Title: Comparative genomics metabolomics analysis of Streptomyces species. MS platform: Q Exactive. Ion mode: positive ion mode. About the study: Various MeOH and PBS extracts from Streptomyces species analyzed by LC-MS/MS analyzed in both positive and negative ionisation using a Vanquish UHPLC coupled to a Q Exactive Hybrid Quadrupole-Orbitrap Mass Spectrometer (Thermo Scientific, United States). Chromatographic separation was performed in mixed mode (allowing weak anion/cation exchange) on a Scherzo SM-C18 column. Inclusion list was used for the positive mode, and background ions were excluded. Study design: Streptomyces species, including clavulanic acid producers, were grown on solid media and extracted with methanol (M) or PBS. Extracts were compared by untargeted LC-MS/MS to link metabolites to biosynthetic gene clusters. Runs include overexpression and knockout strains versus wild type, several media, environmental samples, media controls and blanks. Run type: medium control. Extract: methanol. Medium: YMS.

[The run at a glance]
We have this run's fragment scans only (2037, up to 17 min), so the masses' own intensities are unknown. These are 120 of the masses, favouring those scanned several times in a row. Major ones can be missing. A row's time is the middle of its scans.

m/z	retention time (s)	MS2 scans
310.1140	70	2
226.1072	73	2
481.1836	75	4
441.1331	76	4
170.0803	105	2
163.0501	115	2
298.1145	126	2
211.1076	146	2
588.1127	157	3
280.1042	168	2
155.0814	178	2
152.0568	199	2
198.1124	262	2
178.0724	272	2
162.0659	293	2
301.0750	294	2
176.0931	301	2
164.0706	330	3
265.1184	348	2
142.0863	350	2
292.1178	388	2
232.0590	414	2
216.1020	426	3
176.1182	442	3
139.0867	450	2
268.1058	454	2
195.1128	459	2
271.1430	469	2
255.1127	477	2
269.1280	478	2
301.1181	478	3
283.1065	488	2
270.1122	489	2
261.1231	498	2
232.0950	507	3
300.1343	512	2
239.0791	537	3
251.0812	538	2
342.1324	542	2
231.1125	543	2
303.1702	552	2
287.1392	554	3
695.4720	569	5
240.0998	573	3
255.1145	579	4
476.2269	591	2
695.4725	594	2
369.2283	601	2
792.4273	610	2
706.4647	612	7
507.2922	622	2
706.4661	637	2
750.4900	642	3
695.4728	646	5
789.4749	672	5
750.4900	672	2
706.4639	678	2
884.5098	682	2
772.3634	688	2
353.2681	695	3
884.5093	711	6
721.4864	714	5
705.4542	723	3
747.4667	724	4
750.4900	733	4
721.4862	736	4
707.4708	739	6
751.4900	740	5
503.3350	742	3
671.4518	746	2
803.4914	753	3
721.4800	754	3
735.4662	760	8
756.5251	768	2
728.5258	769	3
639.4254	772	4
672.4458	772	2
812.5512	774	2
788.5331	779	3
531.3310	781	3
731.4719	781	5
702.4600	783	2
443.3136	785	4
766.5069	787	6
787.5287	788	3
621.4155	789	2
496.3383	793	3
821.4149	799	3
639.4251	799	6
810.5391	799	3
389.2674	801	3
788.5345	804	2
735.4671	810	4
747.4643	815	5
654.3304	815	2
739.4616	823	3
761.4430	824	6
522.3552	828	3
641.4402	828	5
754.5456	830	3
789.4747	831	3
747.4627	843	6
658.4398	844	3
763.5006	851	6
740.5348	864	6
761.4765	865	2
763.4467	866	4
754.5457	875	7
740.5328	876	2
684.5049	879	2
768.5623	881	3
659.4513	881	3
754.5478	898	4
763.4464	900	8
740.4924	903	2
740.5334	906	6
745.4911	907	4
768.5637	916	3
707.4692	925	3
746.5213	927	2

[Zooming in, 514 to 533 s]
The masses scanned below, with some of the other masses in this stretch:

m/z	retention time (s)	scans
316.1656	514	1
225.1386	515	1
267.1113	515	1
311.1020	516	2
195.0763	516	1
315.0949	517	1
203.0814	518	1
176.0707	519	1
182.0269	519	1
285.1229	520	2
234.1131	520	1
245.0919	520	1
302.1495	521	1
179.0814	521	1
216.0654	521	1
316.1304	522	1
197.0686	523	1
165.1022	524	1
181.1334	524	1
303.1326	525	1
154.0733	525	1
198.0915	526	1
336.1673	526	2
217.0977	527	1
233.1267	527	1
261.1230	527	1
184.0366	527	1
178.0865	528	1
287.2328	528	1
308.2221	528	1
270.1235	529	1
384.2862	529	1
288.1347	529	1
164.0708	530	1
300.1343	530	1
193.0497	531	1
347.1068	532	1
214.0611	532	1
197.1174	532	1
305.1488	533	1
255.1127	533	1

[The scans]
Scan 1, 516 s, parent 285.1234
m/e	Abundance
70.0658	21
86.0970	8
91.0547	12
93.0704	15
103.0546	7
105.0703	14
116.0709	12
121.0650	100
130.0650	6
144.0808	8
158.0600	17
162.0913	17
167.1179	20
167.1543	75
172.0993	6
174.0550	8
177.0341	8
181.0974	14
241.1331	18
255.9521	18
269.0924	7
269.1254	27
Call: Ion formula probably C16H17N2O3+. (p = 0.52).
Annotated peaks: 70.0658 C4H8N+; 91.0547 C7H7+ (C9H10N2O3 lost); 93.0704 C7H9+ (C9H8N2O3 lost); 103.0546 C8H7+ (C8H10N2O3 lost); 105.0703 C8H9+ (C8H8N2O3 lost); 116.0709 C5H10NO2+ (C11H7NO lost); 121.0650 C8H9O+ (C8H8N2O2 lost); 130.0650 C9H8N+ (C7H9NO3 lost); 144.0808 C10H10N+ (C6H7NO3 lost); 158.0600 C10H8NO+ (C6H9NO2 lost); 162.0913 C10H12NO+ (C6H5NO2 lost); 174.0550 C10H8NO2+ (C6H9NO lost); 181.0974 C9H13N2O2+ (C7H4O lost); 241.1331 C15H17N2O+ (CO2 lost); 269.0924 C15H13N2O3+ (CH4 lost)

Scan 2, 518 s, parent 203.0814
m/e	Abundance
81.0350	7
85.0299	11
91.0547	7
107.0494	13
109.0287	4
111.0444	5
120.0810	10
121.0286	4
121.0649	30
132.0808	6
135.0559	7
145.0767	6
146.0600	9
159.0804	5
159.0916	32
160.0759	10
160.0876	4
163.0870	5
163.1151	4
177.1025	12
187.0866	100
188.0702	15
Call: Likely formula C11H10N2O2 ([M+H]+, ion C11H11N2O2+).

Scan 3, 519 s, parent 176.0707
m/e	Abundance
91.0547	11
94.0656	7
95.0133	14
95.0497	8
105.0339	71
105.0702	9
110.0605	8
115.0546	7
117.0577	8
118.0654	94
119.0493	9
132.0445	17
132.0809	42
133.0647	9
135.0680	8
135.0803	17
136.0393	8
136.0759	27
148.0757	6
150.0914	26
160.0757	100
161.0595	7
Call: Composition C10H10NO2+; not identified further. (p = 1.00).
Annotated peaks: 91.0547 C7H7+ (C3H3NO2 lost); 94.0656 C6H8N+ (C4H2O2 lost); 95.0133 C5H3O2+ (C5H7N lost); 95.0497 C6H7O+ (C4H3NO lost); 105.0339 C7H5O+ (C3H5NO lost); 105.0702 C8H9+ (C2HNO2 lost); 110.0605 C6H8NO+ (C4H2O lost); 115.0546 C9H7+ (CH3NO2 lost); 118.0654 C8H8N+ (C2H2O2 lost); 119.0493 C8H7O+ (C2H3NO lost); 132.0445 C8H6NO+ (C2H4O lost); 132.0809 C9H10N+ (CO2 lost); 133.0647 C9H9O+ (HNCO lost); 136.0393 C7H6NO2+ (C3H4 lost); 148.0757 C9H10NO+ (CO lost)

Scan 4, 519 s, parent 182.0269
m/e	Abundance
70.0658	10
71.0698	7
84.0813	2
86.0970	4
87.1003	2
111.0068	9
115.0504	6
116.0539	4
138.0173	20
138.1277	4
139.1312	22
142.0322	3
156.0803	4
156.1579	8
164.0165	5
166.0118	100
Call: No confident formula. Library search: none.

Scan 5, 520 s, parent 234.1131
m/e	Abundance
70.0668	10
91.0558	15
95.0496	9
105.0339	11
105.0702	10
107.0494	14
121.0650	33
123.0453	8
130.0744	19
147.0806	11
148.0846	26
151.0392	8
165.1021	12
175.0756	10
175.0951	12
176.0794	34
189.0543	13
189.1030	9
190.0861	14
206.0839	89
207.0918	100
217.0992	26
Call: Losses from the precursor: C5H7NO3 to 105.0702. Small ions: 121.0650 C8H9O+, 107.0494 C7H7O+, 105.0702 C8H9+, 95.0496 C6H7O+. No confident formula. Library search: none.

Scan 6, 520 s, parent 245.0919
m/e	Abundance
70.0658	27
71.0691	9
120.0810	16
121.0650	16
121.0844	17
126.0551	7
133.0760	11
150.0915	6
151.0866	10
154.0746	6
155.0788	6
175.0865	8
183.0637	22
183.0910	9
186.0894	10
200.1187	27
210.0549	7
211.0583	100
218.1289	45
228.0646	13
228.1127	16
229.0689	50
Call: Small ions: 151.0866 C8H11N2O+, 150.0915 C9H12NO+, 133.0760 C8H9N2+, 126.0551 C6H8NO2+, 121.0650 C8H9O+, 120.0810 C8H10N+. No confident formula. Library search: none.

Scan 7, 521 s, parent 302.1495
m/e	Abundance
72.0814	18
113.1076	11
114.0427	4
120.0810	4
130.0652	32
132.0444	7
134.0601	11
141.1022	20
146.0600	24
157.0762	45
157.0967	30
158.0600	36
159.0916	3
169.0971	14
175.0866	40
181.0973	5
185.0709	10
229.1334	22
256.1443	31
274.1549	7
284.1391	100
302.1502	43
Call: [M+H]+ of C16H19N3O3; a weak lead is CC(C)C1NC(=O)C2CC3(O)c4ccccc4NC3N2C1=O or something close to it. (p = 0.60).
Annotated peaks: 72.0814 C4H10N+; 113.1076 C6H13N2+ (C10H7NO3 lost); 130.0652 C9H8N+ (C7H12N2O3 lost); 132.0444 C8H6NO+ (C8H14N2O2 lost); 134.0601 C8H8NO+ (C8H12N2O2 lost); 141.1022 C7H13N2O+ (C9H7NO2 lost); 146.0600 C9H8NO+ (C7H12N2O2 lost); 157.0762 C10H9N2+ (C6H11NO3 lost); 157.0967 C7H13N2O2+ (C9H7NO lost); 158.0600 C10H8NO+ (C6H12N2O2 lost); 169.0971 C8H13N2O2+ (C8H7NO lost); 175.0866 C10H11N2O+ (C6H9NO2 lost); 181.0973 C9H13N2O2+ (C7H7NO lost); 185.0709 C11H9N2O+ (C5H11NO2 lost); 229.1334 C14H17N2O+ (C2H3NO2 lost); 256.1443 C15H18N3O+ (CH2O2 lost); 274.1549 C15H20N3O2+ (CO lost); 284.1391 C16H18N3O2+ (H2O lost); 302.1502 precursor

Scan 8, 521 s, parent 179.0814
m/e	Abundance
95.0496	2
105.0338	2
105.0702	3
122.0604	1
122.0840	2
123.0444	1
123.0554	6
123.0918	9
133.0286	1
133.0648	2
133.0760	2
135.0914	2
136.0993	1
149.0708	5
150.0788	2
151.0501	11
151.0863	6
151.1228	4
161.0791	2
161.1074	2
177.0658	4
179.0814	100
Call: Composition C9H11N2O2+; not identified further. (p = 0.97).
Annotated peaks: 95.0496 C6H7O+ (C3H4N2O lost); 105.0338 C7H5O+ (C2H6N2O lost); 105.0702 C8H9+ (CH2N2O2 lost); 122.0604 C7H8NO+ (C2H3NO lost); 122.0840 C7H10N2+•; 123.0444 C7H7O2+ (C2H4N2 lost); 123.0554 C6H7N2O+ (C3H4O lost); 123.0918 C7H11N2+ (C2O2 lost); 133.0286 C8H5O2+ (CH6N2 lost); 133.0760 C8H9N2+ (CH2O2 lost); 135.0914 C8H11N2+ (CO2 lost); 149.0708 C8H9N2O+ (CH2O lost); 150.0788 C8H10N2O+•; 151.0501 C7H7N2O2+ (C2H4 lost); 151.0863 C8H11N2O+ (CO lost); 179.0814 precursor

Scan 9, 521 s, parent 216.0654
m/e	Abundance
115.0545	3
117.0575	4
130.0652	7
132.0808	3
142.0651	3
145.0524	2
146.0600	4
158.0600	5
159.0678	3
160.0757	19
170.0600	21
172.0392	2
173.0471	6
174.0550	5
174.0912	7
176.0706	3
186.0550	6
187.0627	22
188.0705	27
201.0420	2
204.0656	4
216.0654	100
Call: Composition C12H10NO3+; not identified further. (p = 1.00).
Annotated peaks: 115.0545 C9H7+ (C3H3NO3 lost); 117.0575 C8H7N+•; 130.0652 C9H8N+ (C3H2O3 lost); 132.0808 C9H10N+ (C3O3 lost); 142.0651 C10H8N+ (C2H2O3 lost); 146.0600 C9H8NO+ (C3H2O2 lost); 158.0600 C10H8NO+ (C2H2O2 lost); 159.0678 C10H9NO+•; 160.0757 C10H10NO+ (C2O2 lost); 170.0600 C11H8NO+ (CH2O2 lost); 172.0392 C10H6NO2+ (C2H4O lost); 173.0471 C10H7NO2+•; 174.0550 C10H8NO2+ (C2H2O lost); 186.0550 C11H8NO2+ (CH2O lost); 187.0627 C11H9NO2+•; 188.0705 C11H10NO2+ (CO lost); 216.0654 precursor

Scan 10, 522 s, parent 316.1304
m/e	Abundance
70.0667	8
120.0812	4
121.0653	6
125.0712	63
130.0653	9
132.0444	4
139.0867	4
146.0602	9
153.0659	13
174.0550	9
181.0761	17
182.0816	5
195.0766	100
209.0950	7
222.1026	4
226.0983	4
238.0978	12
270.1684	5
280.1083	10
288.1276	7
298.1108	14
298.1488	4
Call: Small ions: 153.0659 C7H9N2O2+, 130.0653 C9H8N+, 125.0712 C6H9N2O+, 121.0653 C8H9O+. No confident formula. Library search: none.

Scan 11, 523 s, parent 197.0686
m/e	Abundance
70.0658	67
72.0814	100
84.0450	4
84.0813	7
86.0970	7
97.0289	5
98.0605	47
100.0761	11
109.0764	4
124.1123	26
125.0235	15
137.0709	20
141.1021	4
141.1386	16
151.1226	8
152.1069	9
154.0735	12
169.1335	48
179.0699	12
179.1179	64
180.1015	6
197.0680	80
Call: Small ions: 125.0235 C6H5O3+, 100.0761 C5H10NO+, 98.0605 C5H8NO+, 86.0970 C5H12N+, 84.0813 C5H10N+, 72.0814 C4H10N+. No confident formula. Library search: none.

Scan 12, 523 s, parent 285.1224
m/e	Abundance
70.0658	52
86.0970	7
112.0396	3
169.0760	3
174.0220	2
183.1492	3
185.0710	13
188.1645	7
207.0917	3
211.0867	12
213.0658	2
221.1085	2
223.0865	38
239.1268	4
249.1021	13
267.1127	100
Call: Likely formula C16H16N2O3 ([M+H]+, ion C16H17N2O3+). (p = 0.71).
Annotated peaks: 70.0658 C4H8N+; 185.0710 C11H9N2O+ (C5H8O2 lost); 211.0867 C13H11N2O+ (C3H6O2 lost); 223.0865 C14H11N2O+ (C2H6O2 lost); 249.1021 C16H13N2O+ (2 H2O lost); 267.1127 C16H15N2O2+ (H2O lost)

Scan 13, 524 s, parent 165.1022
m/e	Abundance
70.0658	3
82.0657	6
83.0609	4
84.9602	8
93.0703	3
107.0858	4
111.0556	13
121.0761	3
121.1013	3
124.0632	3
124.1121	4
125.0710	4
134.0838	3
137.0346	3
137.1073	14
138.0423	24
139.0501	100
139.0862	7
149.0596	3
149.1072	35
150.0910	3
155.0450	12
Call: Ion formula probably C9H13N2O+. Some main peaks are unassigned, so the spectrum may be mixed.

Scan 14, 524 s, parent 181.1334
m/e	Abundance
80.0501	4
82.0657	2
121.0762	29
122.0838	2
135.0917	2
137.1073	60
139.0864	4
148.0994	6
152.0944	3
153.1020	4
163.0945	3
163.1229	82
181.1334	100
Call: Likely formula C10H16N2O ([M+H]+, ion C10H17N2O+). (p = 0.86).
Annotated peaks: 80.0501 C5H6N+ (C5H11NO lost); 121.0762 C7H9N2+ (C3H8O lost); 137.1073 C8H13N2+ (C2H4O lost); 139.0864 C7H11N2O+ (C3H6 lost); 153.1020 C8H13N2O+ (C2H4 lost); 163.1229 C10H15N2+ (H2O lost); 181.1334 precursor

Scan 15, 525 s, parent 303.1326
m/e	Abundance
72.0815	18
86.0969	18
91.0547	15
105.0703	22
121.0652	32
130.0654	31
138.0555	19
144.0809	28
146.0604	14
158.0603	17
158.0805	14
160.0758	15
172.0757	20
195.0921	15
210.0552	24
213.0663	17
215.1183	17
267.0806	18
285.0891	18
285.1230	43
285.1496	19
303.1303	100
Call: Losses from the precursor: H2O to 285.1230. Small ions: 144.0809 C10H10N+, 138.0555 C7H8NO2+, 130.0654 C9H8N+, 121.0652 C8H9O+, 105.0703 C8H9+, 91.0547 C7H7+, 86.0969 C5H12N+. No confident formula. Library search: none.

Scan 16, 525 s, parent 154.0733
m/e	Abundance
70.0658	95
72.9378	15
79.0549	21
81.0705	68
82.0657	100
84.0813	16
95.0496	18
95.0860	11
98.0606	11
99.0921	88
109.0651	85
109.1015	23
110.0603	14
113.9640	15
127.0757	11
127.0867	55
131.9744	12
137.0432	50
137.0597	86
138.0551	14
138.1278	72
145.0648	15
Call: Small ions: 138.0551 C7H8NO2+, 110.0603 C6H8NO+, 109.0651 C7H9O+, 99.0921 C5H11N2+, 98.0606 C5H8NO+, 95.0496 C6H7O+, 84.0813 C5H10N+, 82.0657 C5H8N+, 81.0705 C6H9+, 79.0549 C6H7+. No confident formula. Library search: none.

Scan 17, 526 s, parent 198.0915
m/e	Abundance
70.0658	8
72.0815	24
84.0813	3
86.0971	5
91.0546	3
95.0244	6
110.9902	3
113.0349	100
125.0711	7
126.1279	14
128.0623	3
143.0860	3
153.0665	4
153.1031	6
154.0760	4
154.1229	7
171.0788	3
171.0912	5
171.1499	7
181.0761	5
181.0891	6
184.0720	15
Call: Ion formula probably C13H12NO+. Another ion of the same compound would help confirm this. Some main peaks are unassigned, so the spectrum may be mixed.

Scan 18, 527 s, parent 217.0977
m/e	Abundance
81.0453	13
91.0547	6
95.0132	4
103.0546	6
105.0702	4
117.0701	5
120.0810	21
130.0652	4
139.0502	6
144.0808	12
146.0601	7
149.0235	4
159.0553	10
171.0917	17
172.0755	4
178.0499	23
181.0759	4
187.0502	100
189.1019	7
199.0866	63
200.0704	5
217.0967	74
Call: Ion formula probably C12H13N2O2+. This scan alone may not settle the call. (p = 0.53).
Annotated peaks: 81.0453 C4H5N2+ (C8H8O2 lost); 91.0547 C7H7+ (C5H6N2O2 lost); 95.0132 C5H3O2+ (C7H10N2 lost); 103.0546 C8H7+ (C4H6N2O2 lost); 117.0701 C9H9+ (C3H4N2O2 lost); 120.0810 C8H10N+ (C4H3NO2 lost); 130.0652 C9H8N+ (C3H5NO2 lost); 139.0502 C6H7N2O2+ (C6H6 lost); 144.0808 C10H10N+ (C2H3NO2 lost); 146.0601 C9H8NO+ (C3H5NO lost); 159.0553 C9H7N2O+ (C3H6O lost); 171.0917 C11H11N2+ (CH2O2 lost); 181.0759 C12H9N2+ (2 H2O lost); 187.0502 C10H7N2O2+ (C2H6 lost); 189.1019 C11H13N2O+ (CO lost); 199.0866 C12H11N2O+ (H2O lost); 200.0704 C12H10NO2+ (NH3 lost); 217.0967 precursor

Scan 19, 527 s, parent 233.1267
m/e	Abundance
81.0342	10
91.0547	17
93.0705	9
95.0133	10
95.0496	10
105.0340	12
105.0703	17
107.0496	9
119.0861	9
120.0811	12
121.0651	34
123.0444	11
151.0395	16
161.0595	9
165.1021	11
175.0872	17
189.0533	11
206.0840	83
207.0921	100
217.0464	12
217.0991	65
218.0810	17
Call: Small ions: 165.1021 C9H13N2O+, 123.0444 C7H7O2+, 121.0651 C8H9O+, 120.0811 C8H10N+, 119.0861 C9H11+, 107.0496 C7H7O+, 105.0703 C8H9+, 95.0496 C6H7O+, 95.0133 C5H3O2+, 93.0705 C7H9+, 91.0547 C7H7+. No confident formula. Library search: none.

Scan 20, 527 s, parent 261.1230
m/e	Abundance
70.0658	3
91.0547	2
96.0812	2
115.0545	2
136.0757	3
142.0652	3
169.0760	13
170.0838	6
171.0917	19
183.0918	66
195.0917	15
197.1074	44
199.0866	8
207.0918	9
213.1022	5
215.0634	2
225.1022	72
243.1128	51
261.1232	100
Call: Composition C14H17N2O3+; not identified further. (p = 0.99).
Annotated peaks: 70.0658 C4H8N+ (C10H9NO3 lost); 136.0757 C8H10NO+ (C6H7NO2 lost); 142.0652 C10H8N+ (C4H9NO3 lost); 169.0760 C11H9N2+ (C3H8O3 lost); 171.0917 C11H11N2+ (C3H6O3 lost); 183.0918 C12H11N2+ (C2H6O3 lost); 195.0917 C13H11N2+; 197.1074 C13H13N2+ (CH2O2 + H2O lost); 199.0866 C12H11N2O+ (C2H6O2 lost); 207.0918 C14H11N2+ (3 H2O lost); 213.1022 C13H13N2O+ (CH4O2 lost); 225.1022 C14H13N2O+ (2 H2O lost); 243.1128 C14H15N2O2+ (H2O lost); 261.1232 precursor

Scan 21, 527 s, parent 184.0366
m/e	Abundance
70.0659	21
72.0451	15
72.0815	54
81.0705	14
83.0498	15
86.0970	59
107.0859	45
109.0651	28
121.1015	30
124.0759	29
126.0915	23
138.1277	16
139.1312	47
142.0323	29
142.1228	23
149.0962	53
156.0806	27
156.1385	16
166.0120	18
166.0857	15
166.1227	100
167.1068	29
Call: Ion formula probably C9H7NNaO2+. Another ion of the same compound would help confirm this. Some main peaks are unassigned, so the spectrum may be mixed.

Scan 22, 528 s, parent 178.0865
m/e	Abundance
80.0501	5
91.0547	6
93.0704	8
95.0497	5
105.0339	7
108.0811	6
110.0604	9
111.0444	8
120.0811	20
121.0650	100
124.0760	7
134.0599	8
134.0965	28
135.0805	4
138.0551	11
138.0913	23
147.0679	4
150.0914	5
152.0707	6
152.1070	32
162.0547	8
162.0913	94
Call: [M+H-H2O]+ of C10H13NO3; a weak lead is N-Acetyldopamine, CC(=O)NCCc1ccc(O)c(O)c1 or something close to it. (p = 0.51).
Structure candidates for C10H13NO3 [M+H-H2O]+, most likely first: 0.31 N-Acetyldopamine, CC(=O)NCCc1ccc(O)c(O)c1; 0.03 2-hydroxy-N-[2-(4-hydroxyphenyl)ethyl]acetamide, O=C(CO)NCCc1ccc(O)cc1 (in silico); 0.66 none of these
Annotated peaks: 80.0501 C5H6N+ (C5H6O2 lost); 91.0547 C7H7+ (C3H5NO2 lost); 93.0704 C7H9+ (C3H3NO2 lost); 95.0497 C6H7O+ (C4H5NO lost); 105.0339 C7H5O+ (C3H7NO lost); 108.0811 C7H10N+ (C3H2O2 lost); 110.0604 C6H8NO+ (C4H4O lost); 111.0444 C6H7O2+ (C4H5N lost); 120.0811 C8H10N+ (C2H2O2 lost); 121.0650 C8H9O+ (C2H3NO lost); 124.0760 C7H10NO+ (C3H2O lost); 134.0599 C8H8NO+ (C2H4O lost); 134.0965 C9H12N+ (CO2 lost); 138.0551 C7H8NO2+ (C3H4 lost); 150.0914 C9H12NO+ (CO lost); 152.0707 C8H10NO2+ (C2H2 lost); 162.0547 C9H8NO2+ (CH4 lost)

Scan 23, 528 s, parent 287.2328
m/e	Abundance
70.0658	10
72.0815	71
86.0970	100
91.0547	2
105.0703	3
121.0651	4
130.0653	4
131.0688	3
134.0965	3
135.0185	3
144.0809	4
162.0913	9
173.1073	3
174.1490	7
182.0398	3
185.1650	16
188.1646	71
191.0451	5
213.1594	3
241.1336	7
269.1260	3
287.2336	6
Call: Likely formula C15H30N2O3 ([M+H]+, ion C15H31N2O3+). (p = 0.96).
Annotated peaks: 70.0658 C4H8N+; 72.0815 C4H10N+; 86.0970 C5H12N+; 121.0651 C8H9O+; 174.1490 C9H20NO2+ (C6H11NO lost); 185.1650 C10H21N2O+ (C5H10O2 lost); 188.1646 C10H22NO2+ (C5H9NO lost); 287.2336 precursor

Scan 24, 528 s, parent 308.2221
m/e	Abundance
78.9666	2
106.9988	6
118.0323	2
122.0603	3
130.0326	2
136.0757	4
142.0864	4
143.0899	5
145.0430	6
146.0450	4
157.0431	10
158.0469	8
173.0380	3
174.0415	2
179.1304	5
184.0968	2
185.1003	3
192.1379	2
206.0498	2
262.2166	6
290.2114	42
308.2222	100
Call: Likely formula C18H29NO3 ([M+H]+, ion C18H30NO3+). (p = 0.82).
Structure candidates for C18H29NO3 [M+H]+, most likely first: 0.38 O=C(O)CC1(CN2CC3(CCCCC3)CC2=O)CCCCC1; 0.05 1-hydroxy-12-(5-hydroxy-6-methylpyridin-2-yl)dodecan-6-one, Cc1nc(CCCCCCC(=O)CCCCCO)ccc1O; 0.04 CC(=O)CCCCCCCCCCc1c(O)ccc(C)[n+]1[O-]; 0.53 none of these
Annotated peaks: 122.0603 C7H8NO+ (C11H22O2 lost); 136.0757 C8H10NO+ (C10H20O2 lost); 142.0864 C7H12NO2+ (C11H18O lost); 179.1304 C11H17NO+•; 184.0968 C9H14NO3+ (C9H16 lost); 192.1379 C12H18NO+ (C6H12O2 lost); 262.2166 C17H28NO+ (CH2O2 lost); 290.2114 C18H28NO2+ (H2O lost); 308.2222 precursor

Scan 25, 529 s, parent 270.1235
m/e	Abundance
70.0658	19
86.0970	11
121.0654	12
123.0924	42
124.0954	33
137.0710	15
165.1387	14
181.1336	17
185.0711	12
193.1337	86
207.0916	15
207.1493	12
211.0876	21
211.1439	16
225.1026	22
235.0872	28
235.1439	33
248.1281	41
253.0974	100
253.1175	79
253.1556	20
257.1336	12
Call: Likely formula C15H15N3O2 ([M+H]+, ion C15H16N3O2+). Some main peaks are unassigned, so the spectrum may be mixed.

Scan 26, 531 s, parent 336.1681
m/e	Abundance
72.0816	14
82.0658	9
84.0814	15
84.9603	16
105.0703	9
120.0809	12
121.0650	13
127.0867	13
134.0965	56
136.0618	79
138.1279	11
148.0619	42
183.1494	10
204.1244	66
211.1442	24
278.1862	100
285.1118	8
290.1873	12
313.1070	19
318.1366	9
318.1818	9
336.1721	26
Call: Small ions: 148.0619 C6H6N5+, 138.1279 C9H16N+, 136.0618 C5H6N5+, 134.0965 C9H12N+, 127.0867 C6H11N2O+, 121.0650 C8H9O+, 120.0809 C8H10N+, 105.0703 C8H9+, 84.0814 C5H10N+. No confident formula. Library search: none.

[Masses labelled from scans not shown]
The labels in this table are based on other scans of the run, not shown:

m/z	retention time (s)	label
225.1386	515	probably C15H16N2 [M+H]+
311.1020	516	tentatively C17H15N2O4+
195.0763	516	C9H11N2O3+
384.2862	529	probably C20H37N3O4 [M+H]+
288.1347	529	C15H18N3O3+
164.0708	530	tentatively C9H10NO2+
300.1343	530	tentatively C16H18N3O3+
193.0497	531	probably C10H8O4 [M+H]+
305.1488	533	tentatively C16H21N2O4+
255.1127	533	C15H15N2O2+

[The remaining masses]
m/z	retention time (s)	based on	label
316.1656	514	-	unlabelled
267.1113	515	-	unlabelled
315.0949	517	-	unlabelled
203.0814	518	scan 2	probably C11H10N2O2 [M+H]+
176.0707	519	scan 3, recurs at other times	C10H10NO2+ (perhaps background, or a peak's tail)
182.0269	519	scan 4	unlabelled
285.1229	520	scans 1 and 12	probably C16H16N2O3 [M+H]+
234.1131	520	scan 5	unlabelled
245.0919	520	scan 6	unlabelled
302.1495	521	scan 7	tentatively CC(C)C1NC(=O)C2CC3(O)c4ccccc4NC3N2C1=O or an isomer, C16H19N3O3 [M+H]+
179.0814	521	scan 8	C9H11N2O2+
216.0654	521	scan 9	C12H10NO3+
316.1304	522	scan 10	unlabelled
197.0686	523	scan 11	unlabelled
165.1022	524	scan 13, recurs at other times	tentatively C9H13N2O+ (the spectrum may be mixed) (perhaps background, or a peak's tail)
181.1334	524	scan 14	probably C10H16N2O [M+H]+
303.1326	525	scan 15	unlabelled
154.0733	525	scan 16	unlabelled
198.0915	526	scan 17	tentatively C13H12NO+ (the spectrum may be mixed)
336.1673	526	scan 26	unlabelled
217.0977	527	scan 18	tentatively C12H13N2O2+
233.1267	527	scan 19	unlabelled
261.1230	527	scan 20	C14H17N2O3+
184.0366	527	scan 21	tentatively C9H7NNaO2+ (the spectrum may be mixed)
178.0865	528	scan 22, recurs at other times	tentatively N-Acetyldopamine or an isomer, C10H13NO3 [M+H-H2O]+ (perhaps background, or a peak's tail)
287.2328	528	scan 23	probably C15H30N2O3 [M+H]+
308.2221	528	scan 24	probably C18H29NO3 [M+H]+
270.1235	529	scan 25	probably C15H15N3O2 [M+H]+ (the spectrum may be mixed)
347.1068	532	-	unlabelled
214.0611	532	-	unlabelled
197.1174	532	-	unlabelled